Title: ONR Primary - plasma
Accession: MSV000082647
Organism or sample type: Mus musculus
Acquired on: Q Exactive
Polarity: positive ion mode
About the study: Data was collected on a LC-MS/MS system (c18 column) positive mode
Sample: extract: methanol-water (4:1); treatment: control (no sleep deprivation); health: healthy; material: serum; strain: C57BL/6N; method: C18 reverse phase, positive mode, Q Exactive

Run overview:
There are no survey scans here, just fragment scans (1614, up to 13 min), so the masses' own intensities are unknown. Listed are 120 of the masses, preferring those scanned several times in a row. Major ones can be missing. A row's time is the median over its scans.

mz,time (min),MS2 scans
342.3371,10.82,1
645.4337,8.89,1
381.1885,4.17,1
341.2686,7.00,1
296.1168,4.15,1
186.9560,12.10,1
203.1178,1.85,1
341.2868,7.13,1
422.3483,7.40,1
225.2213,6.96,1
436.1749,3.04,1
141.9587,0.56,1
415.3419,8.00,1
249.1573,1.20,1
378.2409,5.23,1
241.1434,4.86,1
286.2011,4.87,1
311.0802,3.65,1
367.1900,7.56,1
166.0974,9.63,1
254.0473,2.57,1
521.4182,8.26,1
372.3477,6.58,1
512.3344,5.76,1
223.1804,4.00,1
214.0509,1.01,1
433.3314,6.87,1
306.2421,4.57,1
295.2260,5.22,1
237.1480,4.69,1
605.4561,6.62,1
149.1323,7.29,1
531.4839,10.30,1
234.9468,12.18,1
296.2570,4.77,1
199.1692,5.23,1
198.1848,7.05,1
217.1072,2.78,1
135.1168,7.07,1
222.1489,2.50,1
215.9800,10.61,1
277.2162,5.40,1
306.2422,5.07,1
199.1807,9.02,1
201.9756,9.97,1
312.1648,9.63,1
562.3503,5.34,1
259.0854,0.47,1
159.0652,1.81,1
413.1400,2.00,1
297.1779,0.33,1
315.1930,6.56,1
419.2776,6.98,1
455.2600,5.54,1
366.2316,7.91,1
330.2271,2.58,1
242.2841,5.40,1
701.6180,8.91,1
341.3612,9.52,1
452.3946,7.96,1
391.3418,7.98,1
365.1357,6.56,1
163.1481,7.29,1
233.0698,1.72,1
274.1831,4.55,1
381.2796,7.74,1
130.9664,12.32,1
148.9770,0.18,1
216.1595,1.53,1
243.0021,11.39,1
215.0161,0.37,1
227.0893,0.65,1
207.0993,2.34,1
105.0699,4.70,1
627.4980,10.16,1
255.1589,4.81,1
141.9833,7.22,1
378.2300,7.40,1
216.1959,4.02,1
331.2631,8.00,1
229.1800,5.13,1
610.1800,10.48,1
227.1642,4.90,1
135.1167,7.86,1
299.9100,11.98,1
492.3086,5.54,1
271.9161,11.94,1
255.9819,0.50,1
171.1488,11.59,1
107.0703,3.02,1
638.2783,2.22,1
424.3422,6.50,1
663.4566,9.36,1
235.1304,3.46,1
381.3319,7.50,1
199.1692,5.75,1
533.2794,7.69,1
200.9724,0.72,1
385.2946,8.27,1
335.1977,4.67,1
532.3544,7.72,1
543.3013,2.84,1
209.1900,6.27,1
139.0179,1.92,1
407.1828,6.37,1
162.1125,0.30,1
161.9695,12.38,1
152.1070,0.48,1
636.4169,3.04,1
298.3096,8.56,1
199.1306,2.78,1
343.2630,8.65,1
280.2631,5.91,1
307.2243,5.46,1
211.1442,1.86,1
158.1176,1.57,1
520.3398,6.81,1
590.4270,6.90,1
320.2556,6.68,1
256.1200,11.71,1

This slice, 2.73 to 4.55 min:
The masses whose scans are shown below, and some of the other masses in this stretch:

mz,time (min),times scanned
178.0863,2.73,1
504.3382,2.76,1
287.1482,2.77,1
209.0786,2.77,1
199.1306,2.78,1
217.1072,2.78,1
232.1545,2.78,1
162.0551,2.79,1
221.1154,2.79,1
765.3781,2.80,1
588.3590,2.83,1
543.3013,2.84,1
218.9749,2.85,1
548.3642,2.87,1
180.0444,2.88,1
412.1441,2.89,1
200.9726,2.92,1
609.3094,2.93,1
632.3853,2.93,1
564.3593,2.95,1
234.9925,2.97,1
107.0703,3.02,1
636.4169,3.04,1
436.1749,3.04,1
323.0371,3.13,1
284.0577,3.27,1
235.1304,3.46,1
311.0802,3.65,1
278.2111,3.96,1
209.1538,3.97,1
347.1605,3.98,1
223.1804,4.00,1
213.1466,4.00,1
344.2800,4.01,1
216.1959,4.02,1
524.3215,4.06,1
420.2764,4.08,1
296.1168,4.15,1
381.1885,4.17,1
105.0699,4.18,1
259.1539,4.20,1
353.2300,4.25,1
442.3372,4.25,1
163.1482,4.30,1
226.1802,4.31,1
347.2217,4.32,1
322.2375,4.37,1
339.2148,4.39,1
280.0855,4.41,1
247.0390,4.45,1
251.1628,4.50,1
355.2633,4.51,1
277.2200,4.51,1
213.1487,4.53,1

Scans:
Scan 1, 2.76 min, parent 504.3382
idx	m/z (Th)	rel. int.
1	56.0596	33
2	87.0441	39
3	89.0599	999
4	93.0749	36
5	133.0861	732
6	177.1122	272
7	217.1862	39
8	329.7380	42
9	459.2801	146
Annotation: Precursor loses C2H7N to 459.2801. Assigned product ions: 133.0861 C6H13O3+, 89.0599 C4H9O2+. Tentatively CCOCCOCCOCCOCCOCCOCCOCCOCCOCCOCCO (C22H46O11, [M+NH4]+). (p = 0.63). Likely class: Organooxygen compounds.
Possible structures for C22H46O11 [M+NH4]+ (probability): CCOCCOCCOCCOCCOCCOCCOCCOCCOCCOCCO: 0.63 | OCCOCCOCCOCCOCCCCOCCOCCOCCOCCOCCO: 0.03 | not listed: 0.34

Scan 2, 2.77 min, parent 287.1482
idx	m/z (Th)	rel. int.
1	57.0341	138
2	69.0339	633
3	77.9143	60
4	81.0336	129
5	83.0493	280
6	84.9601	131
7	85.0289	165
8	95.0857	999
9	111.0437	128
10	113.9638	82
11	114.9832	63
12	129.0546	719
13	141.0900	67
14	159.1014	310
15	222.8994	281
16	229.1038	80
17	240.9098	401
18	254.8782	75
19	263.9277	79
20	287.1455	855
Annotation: Small ions: 159.1014 C8H15O3+, 129.0546 C6H9O3+, 95.0857 C7H11+, 83.0493 C5H7O+, 69.0339 C4H5O+. Ranked ion formulas (unconfirmed): C14H23O6+, score 0.50. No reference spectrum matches.

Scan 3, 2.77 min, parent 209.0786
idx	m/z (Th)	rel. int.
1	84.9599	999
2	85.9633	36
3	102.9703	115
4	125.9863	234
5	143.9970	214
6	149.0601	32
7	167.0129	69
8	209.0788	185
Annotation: Ion formula C9H14NaO4+; adduct and structure open. Another ion of the same compound would help confirm this. Much of the strong signal is not assigned to this ion.

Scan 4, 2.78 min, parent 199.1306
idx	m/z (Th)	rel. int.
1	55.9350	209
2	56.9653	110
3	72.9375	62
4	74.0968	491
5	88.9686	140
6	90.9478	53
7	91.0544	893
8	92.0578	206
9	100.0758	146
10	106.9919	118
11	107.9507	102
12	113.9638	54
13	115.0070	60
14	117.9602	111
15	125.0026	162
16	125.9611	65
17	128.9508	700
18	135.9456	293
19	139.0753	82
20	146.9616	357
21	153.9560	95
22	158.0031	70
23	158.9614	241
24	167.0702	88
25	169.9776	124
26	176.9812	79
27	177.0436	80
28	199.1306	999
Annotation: Ion formula probably C14H16N+. What was isolated is the M+1 isotope of that ion.

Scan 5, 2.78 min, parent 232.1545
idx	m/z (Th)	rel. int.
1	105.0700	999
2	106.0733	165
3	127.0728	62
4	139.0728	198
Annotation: Ion formula probably C11H22NO4+. Another ion of the same compound would help confirm this. (p = 0.83)

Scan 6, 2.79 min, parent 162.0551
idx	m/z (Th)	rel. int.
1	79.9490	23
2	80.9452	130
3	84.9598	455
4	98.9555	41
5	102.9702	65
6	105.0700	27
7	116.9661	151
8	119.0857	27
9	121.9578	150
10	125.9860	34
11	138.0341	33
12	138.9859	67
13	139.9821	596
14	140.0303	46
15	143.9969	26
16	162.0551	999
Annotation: Probably not a sample metabolite as such: magnesium adduct ion, MgC3H12N3OS+. (p = 0.56)

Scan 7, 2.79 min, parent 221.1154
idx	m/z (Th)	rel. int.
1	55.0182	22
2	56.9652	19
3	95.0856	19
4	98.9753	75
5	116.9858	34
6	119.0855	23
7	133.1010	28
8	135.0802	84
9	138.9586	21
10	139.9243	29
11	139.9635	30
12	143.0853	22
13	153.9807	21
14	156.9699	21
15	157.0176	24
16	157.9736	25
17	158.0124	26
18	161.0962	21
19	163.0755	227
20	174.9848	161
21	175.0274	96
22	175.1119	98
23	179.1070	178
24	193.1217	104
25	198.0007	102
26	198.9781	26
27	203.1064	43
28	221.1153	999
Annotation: Precursor loses CO to 193.1217. Small ions: 143.0853 C11H11+, 135.0802 C9H11O+, 133.1010 C10H13+, 119.0855 C9H11+, 55.0182 C3H3O+. No formula scored well. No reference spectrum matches.

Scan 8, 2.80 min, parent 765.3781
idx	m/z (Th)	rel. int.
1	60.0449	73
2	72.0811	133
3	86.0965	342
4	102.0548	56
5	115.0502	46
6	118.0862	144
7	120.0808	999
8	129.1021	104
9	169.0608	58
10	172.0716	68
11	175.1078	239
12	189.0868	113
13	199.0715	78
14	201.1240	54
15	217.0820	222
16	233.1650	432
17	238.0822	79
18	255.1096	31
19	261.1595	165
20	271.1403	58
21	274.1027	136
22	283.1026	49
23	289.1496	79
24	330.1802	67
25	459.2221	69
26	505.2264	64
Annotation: Ion C34H53N8O12+, likely [M+H]+ of C34H52N8O12; structure open. (p = 0.88)

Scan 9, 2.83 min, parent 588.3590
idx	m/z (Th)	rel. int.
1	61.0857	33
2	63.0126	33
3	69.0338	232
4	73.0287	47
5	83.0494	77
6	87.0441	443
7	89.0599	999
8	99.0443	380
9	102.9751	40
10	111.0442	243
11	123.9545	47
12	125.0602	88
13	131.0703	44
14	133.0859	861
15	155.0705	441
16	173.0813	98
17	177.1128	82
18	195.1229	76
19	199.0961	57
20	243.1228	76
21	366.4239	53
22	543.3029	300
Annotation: Precursor loses C2H7N to 543.3029. Fragment formulas: 133.0859 C6H13O3+, 89.0599 C4H9O2+. Ion C26H54NO13+, likely [M+NH4]+ of C26H50O13; structure open. (p = 0.86)

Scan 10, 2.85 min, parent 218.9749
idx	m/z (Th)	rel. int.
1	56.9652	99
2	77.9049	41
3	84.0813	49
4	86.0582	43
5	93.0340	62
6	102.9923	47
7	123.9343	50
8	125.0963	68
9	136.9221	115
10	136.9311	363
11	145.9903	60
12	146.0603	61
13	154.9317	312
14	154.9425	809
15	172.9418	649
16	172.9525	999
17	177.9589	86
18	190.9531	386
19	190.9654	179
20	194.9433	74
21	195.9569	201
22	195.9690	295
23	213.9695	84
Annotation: Likely inorganic or metal-containing ion. (p = 0.80)

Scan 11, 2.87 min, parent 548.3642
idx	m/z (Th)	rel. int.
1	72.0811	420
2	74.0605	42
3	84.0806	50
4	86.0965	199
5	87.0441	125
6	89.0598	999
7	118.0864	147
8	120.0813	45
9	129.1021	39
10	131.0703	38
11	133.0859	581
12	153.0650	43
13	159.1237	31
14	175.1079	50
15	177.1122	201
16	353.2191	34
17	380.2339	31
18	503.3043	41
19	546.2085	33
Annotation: Ion formula probably C24H54NO12+. (p = 0.66)

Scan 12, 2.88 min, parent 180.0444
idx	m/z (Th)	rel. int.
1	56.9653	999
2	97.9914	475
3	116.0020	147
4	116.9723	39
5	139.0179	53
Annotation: Probably not a sample metabolite as such: calcium adduct ion, CaC6H10N3O+. (p = 0.94)

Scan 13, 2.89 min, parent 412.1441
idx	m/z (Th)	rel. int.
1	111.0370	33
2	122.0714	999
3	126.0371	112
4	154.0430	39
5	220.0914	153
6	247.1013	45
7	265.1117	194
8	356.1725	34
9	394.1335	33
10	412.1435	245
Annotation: Small ions: 122.0714 C6H8N3+. Ranked ion formulas (unconfirmed): C20H22N5O3S+, score 0.66. Top candidate: [M+H]+ of C20H21N5O3S. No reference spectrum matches.

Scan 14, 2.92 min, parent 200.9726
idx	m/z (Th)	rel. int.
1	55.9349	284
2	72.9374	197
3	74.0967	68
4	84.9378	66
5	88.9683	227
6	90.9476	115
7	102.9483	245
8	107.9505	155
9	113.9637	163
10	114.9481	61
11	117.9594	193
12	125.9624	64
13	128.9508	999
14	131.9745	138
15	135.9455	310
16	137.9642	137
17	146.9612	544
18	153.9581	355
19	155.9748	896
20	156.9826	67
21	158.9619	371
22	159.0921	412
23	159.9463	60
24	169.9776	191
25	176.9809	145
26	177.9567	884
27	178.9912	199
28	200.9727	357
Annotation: Precursor loses C2H2O to 158.9619. No formula scored well. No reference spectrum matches.

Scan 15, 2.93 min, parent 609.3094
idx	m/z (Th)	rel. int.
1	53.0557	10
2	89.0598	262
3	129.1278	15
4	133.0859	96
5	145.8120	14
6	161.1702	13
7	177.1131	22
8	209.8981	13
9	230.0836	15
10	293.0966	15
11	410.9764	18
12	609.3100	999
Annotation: Ion C26H50NaO14+, likely [M+Na]+ of C26H50O14; structure open. Another ion of the same compound would help confirm this. (p = 0.85)

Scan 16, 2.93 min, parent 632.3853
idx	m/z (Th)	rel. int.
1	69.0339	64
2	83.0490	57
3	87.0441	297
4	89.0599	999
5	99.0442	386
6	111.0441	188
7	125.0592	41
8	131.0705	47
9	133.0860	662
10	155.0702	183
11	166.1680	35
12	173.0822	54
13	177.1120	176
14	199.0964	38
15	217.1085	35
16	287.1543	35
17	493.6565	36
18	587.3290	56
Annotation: Ion formula probably C28H58NO14+. (p = 0.59)

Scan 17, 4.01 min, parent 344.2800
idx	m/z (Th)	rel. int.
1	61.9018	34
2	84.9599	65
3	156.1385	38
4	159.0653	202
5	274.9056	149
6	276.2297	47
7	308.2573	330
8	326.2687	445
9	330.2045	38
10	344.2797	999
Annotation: Assigned product ions: 326.2687 C19H36NO3+, 308.2573 C19H34NO2+. Ion formula C19H38NO4+; adduct and structure open. (p = 1.00)

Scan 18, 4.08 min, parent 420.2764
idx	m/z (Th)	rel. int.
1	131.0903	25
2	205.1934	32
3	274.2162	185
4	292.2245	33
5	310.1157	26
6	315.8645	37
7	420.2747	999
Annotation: Ion formula probably C24H38NO5+. This scan alone may not settle the call. (p = 0.80)

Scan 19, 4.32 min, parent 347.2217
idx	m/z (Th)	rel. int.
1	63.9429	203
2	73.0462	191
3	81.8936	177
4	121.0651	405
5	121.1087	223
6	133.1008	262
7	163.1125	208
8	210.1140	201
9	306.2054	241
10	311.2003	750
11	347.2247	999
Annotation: Assigned ions: 311.2003 C21H27O2+, 133.1008 C10H13+, 121.0651 C8H9O+. Ion formula C21H31O4+; adduct and structure open. (p = 0.96)

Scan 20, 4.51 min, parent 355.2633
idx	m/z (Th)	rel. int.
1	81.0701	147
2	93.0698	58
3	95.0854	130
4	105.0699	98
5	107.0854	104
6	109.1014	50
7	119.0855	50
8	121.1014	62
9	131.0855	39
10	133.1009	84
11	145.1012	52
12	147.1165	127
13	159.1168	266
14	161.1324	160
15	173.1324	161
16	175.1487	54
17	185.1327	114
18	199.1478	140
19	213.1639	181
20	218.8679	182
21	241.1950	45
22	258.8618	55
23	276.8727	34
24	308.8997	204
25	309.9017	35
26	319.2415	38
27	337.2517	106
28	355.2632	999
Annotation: Ion formula C24H35O2+; adduct and structure open. (p = 0.99) Likely class: Steroids and steroid derivatives.

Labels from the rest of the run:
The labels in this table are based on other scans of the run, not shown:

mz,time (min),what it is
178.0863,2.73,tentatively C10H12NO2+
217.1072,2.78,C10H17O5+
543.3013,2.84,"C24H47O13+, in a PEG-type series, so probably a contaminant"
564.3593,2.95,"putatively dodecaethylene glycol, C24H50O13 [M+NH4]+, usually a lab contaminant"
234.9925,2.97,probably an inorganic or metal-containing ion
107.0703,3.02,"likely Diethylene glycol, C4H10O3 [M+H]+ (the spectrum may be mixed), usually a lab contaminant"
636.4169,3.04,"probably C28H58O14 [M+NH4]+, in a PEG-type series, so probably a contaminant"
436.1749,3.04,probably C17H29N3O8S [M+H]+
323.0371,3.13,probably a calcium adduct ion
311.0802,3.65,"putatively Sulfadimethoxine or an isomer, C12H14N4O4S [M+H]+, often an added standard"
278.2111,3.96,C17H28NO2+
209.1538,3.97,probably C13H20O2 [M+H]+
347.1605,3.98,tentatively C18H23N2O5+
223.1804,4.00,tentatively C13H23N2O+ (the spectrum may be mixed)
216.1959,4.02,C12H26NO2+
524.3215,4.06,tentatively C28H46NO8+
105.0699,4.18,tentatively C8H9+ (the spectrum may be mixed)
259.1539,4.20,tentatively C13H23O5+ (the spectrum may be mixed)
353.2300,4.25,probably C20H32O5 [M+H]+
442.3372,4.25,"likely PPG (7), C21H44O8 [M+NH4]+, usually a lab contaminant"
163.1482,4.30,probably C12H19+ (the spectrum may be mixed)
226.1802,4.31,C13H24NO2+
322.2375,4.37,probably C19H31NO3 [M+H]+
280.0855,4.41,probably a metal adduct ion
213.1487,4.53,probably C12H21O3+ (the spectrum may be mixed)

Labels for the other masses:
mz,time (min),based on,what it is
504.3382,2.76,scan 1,"tentatively CCOCCOCCOCCOCCOCCOCCOCCOCCOCCOCCO, C22H46O11 [M+NH4]+, usually a lab contaminant"
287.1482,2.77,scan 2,unlabelled
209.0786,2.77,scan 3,probably C9H14NaO4+ (the spectrum may be mixed)
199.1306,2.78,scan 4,perhaps an isotope peak of C14H16N+
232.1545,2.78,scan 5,tentatively C11H22NO4+
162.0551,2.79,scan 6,probably a magnesium adduct ion
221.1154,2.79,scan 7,unlabelled
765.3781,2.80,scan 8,probably C34H52N8O12 [M+H]+
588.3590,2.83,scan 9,"probably C26H50O13 [M+NH4]+, in a PEG-type series, so probably a contaminant"
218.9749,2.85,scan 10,probably an inorganic or metal-containing ion
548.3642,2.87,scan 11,"tentatively C24H54NO12+, in a PEG-type series, so probably a contaminant"
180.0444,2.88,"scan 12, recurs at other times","probably a calcium adduct ion (perhaps background, or a peak's tail)"
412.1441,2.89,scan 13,unlabelled
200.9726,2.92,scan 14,unlabelled
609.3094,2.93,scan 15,probably C26H50O14 [M+Na]+
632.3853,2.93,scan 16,"tentatively C28H58NO14+, in a PEG-type series, so probably a contaminant"
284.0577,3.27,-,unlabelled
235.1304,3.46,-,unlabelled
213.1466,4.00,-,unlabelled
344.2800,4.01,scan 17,C19H38NO4+
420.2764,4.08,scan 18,tentatively C24H38NO5+
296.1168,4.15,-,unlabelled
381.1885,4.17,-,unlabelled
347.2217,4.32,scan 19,C21H31O4+
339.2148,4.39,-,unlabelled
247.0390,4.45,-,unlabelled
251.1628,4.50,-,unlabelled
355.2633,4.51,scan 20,C24H35O2+
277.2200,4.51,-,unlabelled